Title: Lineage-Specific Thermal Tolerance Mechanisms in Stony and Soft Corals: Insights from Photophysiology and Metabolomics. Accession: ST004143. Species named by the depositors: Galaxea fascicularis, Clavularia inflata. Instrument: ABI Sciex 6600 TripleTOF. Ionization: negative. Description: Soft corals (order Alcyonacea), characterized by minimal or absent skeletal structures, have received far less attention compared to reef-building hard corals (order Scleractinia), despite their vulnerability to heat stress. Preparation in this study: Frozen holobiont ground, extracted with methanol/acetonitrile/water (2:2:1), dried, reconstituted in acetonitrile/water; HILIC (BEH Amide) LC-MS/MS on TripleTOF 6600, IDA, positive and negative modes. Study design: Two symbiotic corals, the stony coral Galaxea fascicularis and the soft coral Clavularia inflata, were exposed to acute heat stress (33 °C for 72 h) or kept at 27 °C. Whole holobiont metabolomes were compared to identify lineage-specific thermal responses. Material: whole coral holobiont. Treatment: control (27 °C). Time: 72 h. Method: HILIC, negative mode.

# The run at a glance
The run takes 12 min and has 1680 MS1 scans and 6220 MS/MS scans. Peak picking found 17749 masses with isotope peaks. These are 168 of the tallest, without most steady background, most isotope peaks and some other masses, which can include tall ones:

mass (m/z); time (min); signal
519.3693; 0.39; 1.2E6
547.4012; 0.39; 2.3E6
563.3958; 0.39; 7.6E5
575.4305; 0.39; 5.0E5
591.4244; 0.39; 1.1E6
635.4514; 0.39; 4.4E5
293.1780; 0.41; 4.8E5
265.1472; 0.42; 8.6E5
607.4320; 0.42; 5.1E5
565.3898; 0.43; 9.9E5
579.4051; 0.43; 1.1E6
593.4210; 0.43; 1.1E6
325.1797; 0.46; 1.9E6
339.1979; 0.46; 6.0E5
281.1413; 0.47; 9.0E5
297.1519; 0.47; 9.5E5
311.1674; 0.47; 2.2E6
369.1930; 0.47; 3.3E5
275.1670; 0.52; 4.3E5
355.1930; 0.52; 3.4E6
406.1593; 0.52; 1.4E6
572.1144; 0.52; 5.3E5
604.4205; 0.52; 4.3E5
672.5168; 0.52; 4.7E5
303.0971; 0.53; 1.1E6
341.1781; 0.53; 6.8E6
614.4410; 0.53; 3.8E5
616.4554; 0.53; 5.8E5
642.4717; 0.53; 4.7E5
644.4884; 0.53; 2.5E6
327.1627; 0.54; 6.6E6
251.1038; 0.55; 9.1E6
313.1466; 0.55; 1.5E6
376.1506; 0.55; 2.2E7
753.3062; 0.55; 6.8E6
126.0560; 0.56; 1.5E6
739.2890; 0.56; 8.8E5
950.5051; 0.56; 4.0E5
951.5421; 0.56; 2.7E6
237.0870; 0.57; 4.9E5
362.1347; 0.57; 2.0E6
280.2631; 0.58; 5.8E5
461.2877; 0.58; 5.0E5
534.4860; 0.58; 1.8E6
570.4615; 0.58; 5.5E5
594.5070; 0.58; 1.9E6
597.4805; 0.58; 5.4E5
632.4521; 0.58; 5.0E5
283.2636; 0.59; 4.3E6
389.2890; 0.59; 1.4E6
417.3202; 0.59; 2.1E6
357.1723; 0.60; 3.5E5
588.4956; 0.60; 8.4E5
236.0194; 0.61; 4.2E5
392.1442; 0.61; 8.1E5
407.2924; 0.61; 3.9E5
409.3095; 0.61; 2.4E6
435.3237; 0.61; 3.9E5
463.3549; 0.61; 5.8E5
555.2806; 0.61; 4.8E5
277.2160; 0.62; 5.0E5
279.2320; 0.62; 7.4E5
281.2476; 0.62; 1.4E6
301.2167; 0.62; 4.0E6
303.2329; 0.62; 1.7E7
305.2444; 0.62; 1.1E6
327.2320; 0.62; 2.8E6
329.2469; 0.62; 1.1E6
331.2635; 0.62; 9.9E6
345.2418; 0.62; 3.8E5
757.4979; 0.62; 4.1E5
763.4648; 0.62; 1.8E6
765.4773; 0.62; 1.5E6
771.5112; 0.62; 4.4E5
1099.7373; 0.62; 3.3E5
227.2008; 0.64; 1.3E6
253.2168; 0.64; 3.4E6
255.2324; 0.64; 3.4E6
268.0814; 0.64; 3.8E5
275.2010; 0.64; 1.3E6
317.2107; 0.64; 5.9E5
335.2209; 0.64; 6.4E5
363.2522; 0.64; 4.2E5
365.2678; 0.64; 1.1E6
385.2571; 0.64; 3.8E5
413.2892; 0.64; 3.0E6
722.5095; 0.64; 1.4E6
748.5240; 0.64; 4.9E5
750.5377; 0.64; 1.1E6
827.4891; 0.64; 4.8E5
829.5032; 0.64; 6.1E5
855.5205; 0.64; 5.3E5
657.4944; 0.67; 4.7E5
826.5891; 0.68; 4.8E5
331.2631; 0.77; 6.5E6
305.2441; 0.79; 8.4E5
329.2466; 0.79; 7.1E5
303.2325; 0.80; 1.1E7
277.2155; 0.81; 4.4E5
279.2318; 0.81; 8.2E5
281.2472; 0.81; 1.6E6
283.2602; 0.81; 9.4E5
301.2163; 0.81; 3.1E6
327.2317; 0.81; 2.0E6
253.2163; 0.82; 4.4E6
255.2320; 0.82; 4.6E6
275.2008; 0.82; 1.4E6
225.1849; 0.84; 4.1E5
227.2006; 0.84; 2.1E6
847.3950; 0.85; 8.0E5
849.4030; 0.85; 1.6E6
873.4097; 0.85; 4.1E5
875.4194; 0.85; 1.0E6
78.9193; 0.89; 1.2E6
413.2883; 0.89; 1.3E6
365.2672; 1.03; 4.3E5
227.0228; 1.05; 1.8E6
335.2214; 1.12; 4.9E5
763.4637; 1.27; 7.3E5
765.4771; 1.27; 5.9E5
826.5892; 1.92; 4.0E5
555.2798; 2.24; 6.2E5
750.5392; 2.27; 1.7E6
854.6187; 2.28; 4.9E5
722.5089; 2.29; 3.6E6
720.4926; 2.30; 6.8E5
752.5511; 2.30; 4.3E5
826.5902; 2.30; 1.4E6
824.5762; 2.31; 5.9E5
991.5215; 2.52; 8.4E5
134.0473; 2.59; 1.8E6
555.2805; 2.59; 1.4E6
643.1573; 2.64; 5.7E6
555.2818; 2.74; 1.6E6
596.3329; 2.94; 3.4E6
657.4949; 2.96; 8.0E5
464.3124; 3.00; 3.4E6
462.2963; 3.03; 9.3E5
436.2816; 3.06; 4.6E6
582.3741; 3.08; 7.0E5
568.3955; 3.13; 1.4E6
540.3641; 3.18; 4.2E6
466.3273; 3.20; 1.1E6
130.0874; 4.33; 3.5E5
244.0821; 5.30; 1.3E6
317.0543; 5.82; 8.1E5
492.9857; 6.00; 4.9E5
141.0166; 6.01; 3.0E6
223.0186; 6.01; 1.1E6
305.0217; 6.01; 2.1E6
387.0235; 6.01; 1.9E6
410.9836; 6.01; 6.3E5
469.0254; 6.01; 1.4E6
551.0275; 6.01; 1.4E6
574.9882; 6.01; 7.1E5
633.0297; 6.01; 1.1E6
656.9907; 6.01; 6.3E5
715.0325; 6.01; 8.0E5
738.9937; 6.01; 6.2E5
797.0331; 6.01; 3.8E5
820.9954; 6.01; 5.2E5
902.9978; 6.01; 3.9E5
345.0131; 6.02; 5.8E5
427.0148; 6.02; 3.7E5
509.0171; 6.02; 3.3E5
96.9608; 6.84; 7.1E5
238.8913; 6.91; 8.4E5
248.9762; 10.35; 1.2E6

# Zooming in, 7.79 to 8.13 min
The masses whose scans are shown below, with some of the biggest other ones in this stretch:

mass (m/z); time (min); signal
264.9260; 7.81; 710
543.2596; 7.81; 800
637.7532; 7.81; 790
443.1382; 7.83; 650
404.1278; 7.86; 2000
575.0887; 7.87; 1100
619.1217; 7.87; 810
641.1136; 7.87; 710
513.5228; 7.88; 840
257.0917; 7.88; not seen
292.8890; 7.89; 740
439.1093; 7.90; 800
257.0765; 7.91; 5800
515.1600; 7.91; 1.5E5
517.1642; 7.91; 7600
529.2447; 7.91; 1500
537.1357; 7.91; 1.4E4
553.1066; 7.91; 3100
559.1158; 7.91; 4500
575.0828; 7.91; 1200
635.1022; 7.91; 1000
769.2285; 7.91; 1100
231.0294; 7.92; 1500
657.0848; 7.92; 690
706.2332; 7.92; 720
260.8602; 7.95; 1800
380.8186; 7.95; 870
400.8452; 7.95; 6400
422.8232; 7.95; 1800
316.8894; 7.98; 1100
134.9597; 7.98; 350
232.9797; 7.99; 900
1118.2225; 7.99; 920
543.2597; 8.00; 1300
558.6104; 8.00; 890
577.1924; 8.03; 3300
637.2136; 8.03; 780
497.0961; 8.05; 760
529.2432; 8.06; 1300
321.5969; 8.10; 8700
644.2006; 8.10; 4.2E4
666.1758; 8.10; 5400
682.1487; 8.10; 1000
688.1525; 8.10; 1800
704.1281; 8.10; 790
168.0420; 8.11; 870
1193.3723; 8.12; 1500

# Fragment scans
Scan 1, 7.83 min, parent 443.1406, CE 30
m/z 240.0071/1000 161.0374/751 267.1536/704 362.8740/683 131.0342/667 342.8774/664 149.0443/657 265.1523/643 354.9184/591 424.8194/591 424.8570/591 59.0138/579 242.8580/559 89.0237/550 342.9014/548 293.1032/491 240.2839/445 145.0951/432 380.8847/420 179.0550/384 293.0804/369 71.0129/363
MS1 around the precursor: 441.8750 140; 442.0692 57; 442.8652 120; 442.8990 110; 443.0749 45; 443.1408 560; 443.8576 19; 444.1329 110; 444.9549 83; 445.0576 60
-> Small ions: 89.0237 C3H5O3-, 71.0129 C3H3O2-, 59.0138 C2H3O2-. Commonly read as 89.0237 (lactate), though other structures fit. No confident formula. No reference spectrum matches.

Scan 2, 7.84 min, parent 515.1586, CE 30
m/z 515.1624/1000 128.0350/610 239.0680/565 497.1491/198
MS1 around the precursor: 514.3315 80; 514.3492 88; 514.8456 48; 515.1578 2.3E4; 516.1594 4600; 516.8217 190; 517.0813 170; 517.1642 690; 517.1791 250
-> Likely formula C20H28N4O12 ([M-H]-, ion C20H27N4O12-).
Annotated peaks:
- m/z 515.1624 C20H27N4O12- precursor
- m/z 497.1491 C20H25N4O11- (loss of H2O)
- m/z 128.0350 C5H6NO3-
Chance of each structure for C20H28N4O12 [M-H]-:
- O=C(O)CCC(NC(=O)C(CCC(=O)O)NC(=O)C(CCC(=O)O)NC(=O)C1CCC(=O)N1)C(=O)O (in silico) (0.13)
- O=C(O)CCC1NC(=O)C(CCC(=O)O)NC(=O)C(CCC(=O)O)NC(=O)C(CCC(=O)O)NC1=O (in silico) (0.07)
- not listed (0.80)

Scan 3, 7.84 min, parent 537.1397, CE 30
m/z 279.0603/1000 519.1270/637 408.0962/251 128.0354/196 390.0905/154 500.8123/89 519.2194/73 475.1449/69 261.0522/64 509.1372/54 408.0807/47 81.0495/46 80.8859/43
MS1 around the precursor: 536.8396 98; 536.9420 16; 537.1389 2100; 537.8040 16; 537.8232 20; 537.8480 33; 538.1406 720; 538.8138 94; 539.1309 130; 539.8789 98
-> Likely formula C20H28N4O12 ([M+Na-2H]-, ion C20H26N4NaO12-). This ion alone may not settle the call.
Annotated peaks:
- m/z 519.1270 C20H24N4NaO11- (loss of H2O)
- m/z 475.1449 C19H24N4NaO9- (loss of CH2O3)
- m/z 408.0962 C18H18NO10-
- m/z 128.0354 C5H6NO3-

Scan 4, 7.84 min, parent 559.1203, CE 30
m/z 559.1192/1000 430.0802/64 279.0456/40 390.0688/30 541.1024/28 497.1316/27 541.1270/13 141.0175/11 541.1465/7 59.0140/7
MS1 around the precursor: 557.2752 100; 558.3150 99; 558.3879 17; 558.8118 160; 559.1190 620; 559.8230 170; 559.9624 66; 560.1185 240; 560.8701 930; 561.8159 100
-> Mass differences fit C5H7NO3 to 430.0802. Small ions: 59.0140 C2H3O2-. No confident formula. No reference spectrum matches.

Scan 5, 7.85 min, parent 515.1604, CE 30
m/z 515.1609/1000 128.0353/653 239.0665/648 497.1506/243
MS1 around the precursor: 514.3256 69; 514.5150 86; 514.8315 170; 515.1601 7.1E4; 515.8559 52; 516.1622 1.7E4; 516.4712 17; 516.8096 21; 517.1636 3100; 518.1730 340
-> Likely formula C20H28N4O12 ([M-H]-, ion C20H27N4O12-).
Annotated peaks:
- m/z 515.1609 C20H27N4O12- precursor
- m/z 497.1506 C20H25N4O11- (loss of H2O)
- m/z 239.0665 C10H11N2O5-
- m/z 128.0353 C5H6NO3-
Chance of each structure for C20H28N4O12 [M-H]-:
- O=C(O)CCC(NC(=O)C(CCC(=O)O)NC(=O)C(CCC(=O)O)NC(=O)C1CCC(=O)N1)C(=O)O (in silico) (0.13)
- O=C(O)CCC1NC(=O)C(CCC(=O)O)NC(=O)C(CCC(=O)O)NC(=O)C(CCC(=O)O)NC1=O (in silico) (0.07)
- not listed (0.80)

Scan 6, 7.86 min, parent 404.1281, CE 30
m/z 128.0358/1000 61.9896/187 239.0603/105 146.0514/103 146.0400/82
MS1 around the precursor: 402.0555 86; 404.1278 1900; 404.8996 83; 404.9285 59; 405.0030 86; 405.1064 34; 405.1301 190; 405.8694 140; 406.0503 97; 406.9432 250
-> Composition C15H22N3O10-; not identified further. A better scan would help confirm this.
Annotated peaks:
- m/z 128.0358 C5H6NO3-

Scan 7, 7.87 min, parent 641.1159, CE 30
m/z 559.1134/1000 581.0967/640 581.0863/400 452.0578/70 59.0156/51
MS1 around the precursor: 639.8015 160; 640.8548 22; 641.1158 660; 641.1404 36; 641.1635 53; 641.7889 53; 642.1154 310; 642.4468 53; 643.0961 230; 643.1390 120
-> Mass differences fit C2H4O2 to 581.0967. Small ions: 59.0156 C2H3O2-. Tentative formulas, best first: C30H25O16- 0.24. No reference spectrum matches.

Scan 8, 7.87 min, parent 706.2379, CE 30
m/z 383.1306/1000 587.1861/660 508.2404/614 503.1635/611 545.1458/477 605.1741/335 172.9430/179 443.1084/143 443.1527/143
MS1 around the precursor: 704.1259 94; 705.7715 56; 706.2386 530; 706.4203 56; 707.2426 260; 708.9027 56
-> Tentative composition C26H44NO21-.
Annotated peaks:
- m/z 605.1741 C25H33O17-
- m/z 587.1861 C22H35O18-
- m/z 545.1458 C23H29O15-
- m/z 508.2404 C22H38NO12-
- m/z 503.1635 C18H31O16-
- m/z 443.1084 C15H23O15-

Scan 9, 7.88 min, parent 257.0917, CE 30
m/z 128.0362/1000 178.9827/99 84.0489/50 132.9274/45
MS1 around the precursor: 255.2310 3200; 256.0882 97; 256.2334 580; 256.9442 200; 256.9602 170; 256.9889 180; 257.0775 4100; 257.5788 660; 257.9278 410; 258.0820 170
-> Tentative composition C14H13N2O3-.
Annotated peaks:
- m/z 128.0362 C5H6NO3-
Chance of each structure for C14H14N2O3 [M-H]-:
- 1-(1H-indol-3-ylmethyl)-5-oxopyrrolidine-2-carboxylic acid, O=C(O)C1CCC(=O)N1Cc1c[nH]c2ccccc12 (0.46)
- not listed (0.54)

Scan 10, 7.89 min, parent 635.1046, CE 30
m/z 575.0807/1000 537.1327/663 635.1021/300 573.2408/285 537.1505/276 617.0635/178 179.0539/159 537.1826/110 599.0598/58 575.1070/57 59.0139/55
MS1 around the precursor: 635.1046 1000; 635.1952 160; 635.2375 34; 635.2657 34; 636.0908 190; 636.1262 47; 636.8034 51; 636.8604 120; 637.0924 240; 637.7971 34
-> Mass differences fit C2H4O2 to 575.0807, H3PO4 to 537.1327. Small ions: 59.0139 C2H3O2-. No confident formula. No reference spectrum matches.

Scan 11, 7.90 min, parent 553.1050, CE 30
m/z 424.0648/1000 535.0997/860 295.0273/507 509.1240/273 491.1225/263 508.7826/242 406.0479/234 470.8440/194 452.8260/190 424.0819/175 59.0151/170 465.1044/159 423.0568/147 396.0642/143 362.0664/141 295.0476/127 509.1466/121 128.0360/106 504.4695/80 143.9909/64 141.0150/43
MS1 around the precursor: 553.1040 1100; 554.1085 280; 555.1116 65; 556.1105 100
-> Mass differences fit H2O to 535.0997, C5H7NO3 to 424.0648. Small ions: 59.0151 C2H3O2-. No confident formula. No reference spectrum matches.

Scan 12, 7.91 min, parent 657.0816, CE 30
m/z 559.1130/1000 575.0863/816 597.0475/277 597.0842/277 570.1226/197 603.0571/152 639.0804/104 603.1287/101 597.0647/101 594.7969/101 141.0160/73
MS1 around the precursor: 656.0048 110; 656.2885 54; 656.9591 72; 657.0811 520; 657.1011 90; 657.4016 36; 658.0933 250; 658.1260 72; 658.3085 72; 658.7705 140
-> Mass differences fit 3 H2O to 603.0571, C2H4O2 to 597.0647. No confident formula. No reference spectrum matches.

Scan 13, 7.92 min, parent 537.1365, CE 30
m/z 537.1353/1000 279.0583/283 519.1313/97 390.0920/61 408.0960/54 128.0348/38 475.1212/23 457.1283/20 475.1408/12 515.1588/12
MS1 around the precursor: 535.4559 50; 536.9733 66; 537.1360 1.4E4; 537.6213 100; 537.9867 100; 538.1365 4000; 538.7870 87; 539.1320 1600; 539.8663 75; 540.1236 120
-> Mass differences fit H2O to 519.1313, C5H7NO3 to 408.0960. No confident formula. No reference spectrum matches.

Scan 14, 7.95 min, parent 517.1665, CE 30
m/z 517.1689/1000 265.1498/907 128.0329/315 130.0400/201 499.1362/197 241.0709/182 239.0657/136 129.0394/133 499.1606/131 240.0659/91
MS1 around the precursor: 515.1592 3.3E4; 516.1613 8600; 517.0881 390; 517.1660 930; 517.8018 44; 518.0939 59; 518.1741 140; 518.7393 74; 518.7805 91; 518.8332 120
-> Tentative composition C20H27N4O12-. What was isolated is the M+2 isotope of that ion.

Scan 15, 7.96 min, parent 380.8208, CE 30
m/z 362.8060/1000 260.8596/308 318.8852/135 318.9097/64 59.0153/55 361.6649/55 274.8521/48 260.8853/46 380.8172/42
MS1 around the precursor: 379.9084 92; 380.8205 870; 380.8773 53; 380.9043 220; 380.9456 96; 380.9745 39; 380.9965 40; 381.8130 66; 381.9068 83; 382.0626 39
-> Reads as inorganic or metal-containing ion.

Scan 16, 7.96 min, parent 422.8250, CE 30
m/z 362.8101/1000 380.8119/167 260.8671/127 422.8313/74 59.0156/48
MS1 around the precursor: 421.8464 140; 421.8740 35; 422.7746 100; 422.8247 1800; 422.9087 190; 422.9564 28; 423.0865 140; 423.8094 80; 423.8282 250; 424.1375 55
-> Reads as inorganic or metal-containing ion.

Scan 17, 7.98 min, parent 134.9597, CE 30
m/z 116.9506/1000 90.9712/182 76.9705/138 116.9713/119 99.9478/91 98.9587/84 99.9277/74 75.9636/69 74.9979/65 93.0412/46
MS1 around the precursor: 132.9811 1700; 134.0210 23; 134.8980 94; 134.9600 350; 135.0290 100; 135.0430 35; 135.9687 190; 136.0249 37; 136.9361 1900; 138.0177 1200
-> Mass differences fit H2O to 116.9506, CO2 to 90.9712. No confident formula. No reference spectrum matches.

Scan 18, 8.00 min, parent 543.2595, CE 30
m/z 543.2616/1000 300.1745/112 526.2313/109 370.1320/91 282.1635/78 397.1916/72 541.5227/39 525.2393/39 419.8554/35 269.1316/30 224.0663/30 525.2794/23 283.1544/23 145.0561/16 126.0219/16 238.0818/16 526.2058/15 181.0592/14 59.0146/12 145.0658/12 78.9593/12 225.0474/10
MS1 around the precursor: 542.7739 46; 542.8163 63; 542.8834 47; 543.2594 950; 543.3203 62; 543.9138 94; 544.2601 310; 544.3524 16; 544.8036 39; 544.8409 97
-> Mass differences fit NH3 to 526.2313. Small ions: 59.0146 C2H3O2-. Tentative formulas, best first: C28H39N4O5S- 0.21. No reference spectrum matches.

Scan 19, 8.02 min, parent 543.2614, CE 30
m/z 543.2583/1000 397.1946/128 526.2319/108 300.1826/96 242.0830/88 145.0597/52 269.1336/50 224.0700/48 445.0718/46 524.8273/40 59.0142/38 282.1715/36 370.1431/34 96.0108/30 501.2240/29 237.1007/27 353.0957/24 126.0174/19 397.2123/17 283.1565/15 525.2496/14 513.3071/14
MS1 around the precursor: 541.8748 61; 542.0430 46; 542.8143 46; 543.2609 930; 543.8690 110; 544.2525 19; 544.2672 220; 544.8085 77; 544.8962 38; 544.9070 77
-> Mass differences fit H2O to 525.2496. Small ions: 145.0597 C5H9N2O3-, 59.0142 C2H3O2-. Tentative formulas, best first: C24H39N4O10- 0.44; C28H39N4O5S- 0.32; C31H35N4O5- 0.14. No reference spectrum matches.

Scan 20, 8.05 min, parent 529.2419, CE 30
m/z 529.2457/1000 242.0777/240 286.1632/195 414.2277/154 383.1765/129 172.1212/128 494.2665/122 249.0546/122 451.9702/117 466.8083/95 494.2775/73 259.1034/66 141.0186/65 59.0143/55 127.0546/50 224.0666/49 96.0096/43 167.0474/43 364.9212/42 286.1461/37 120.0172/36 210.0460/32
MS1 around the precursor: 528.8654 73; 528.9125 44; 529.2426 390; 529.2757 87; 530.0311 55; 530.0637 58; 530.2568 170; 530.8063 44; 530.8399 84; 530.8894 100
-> Small ions: 96.0096 C4H2NO2-, 59.0143 C2H3O2-. No confident formula. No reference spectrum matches.

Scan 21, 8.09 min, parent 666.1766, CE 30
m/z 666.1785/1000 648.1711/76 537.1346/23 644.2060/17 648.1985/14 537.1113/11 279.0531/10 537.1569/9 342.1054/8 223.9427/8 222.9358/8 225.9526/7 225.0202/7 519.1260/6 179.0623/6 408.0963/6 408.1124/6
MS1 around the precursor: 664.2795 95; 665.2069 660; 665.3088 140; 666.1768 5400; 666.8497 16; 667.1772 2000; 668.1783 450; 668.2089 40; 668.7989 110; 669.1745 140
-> Mass differences fit H2O to 648.1711, C5H7NO3 to 537.1346. No confident formula. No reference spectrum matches.

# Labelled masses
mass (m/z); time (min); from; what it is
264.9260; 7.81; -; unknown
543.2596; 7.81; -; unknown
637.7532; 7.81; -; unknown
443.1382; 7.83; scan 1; unknown
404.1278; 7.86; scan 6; probably C15H22N3O10-
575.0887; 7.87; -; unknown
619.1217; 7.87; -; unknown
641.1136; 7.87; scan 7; unknown
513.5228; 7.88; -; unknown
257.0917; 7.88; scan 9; tentatively C14H13N2O3- (not in the survey scan, so doubtful)
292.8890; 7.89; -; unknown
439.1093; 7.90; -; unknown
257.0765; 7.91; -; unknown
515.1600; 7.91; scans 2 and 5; probably C20H28N4O12 [M-H]-
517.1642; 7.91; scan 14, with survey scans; probably an isotope peak of 515.1600
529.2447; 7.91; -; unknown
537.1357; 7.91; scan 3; probably C20H28N4O12 [M+Na-2H]-
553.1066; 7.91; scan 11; unknown
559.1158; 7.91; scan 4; unknown
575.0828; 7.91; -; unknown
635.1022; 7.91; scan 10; unknown
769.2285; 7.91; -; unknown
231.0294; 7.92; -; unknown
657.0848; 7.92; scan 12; unknown
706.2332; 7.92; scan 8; tentatively C26H44NO21-
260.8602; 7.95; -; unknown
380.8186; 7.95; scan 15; probably an inorganic or metal-containing ion
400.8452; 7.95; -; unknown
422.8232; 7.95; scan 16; probably an inorganic or metal-containing ion
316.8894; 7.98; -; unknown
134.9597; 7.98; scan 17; unknown
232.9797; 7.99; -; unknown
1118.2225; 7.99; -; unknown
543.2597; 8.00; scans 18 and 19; unknown
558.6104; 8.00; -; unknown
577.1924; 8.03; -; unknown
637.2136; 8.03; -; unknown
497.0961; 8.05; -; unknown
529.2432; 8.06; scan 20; unknown
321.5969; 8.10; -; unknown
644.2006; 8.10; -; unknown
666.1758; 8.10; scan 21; unknown
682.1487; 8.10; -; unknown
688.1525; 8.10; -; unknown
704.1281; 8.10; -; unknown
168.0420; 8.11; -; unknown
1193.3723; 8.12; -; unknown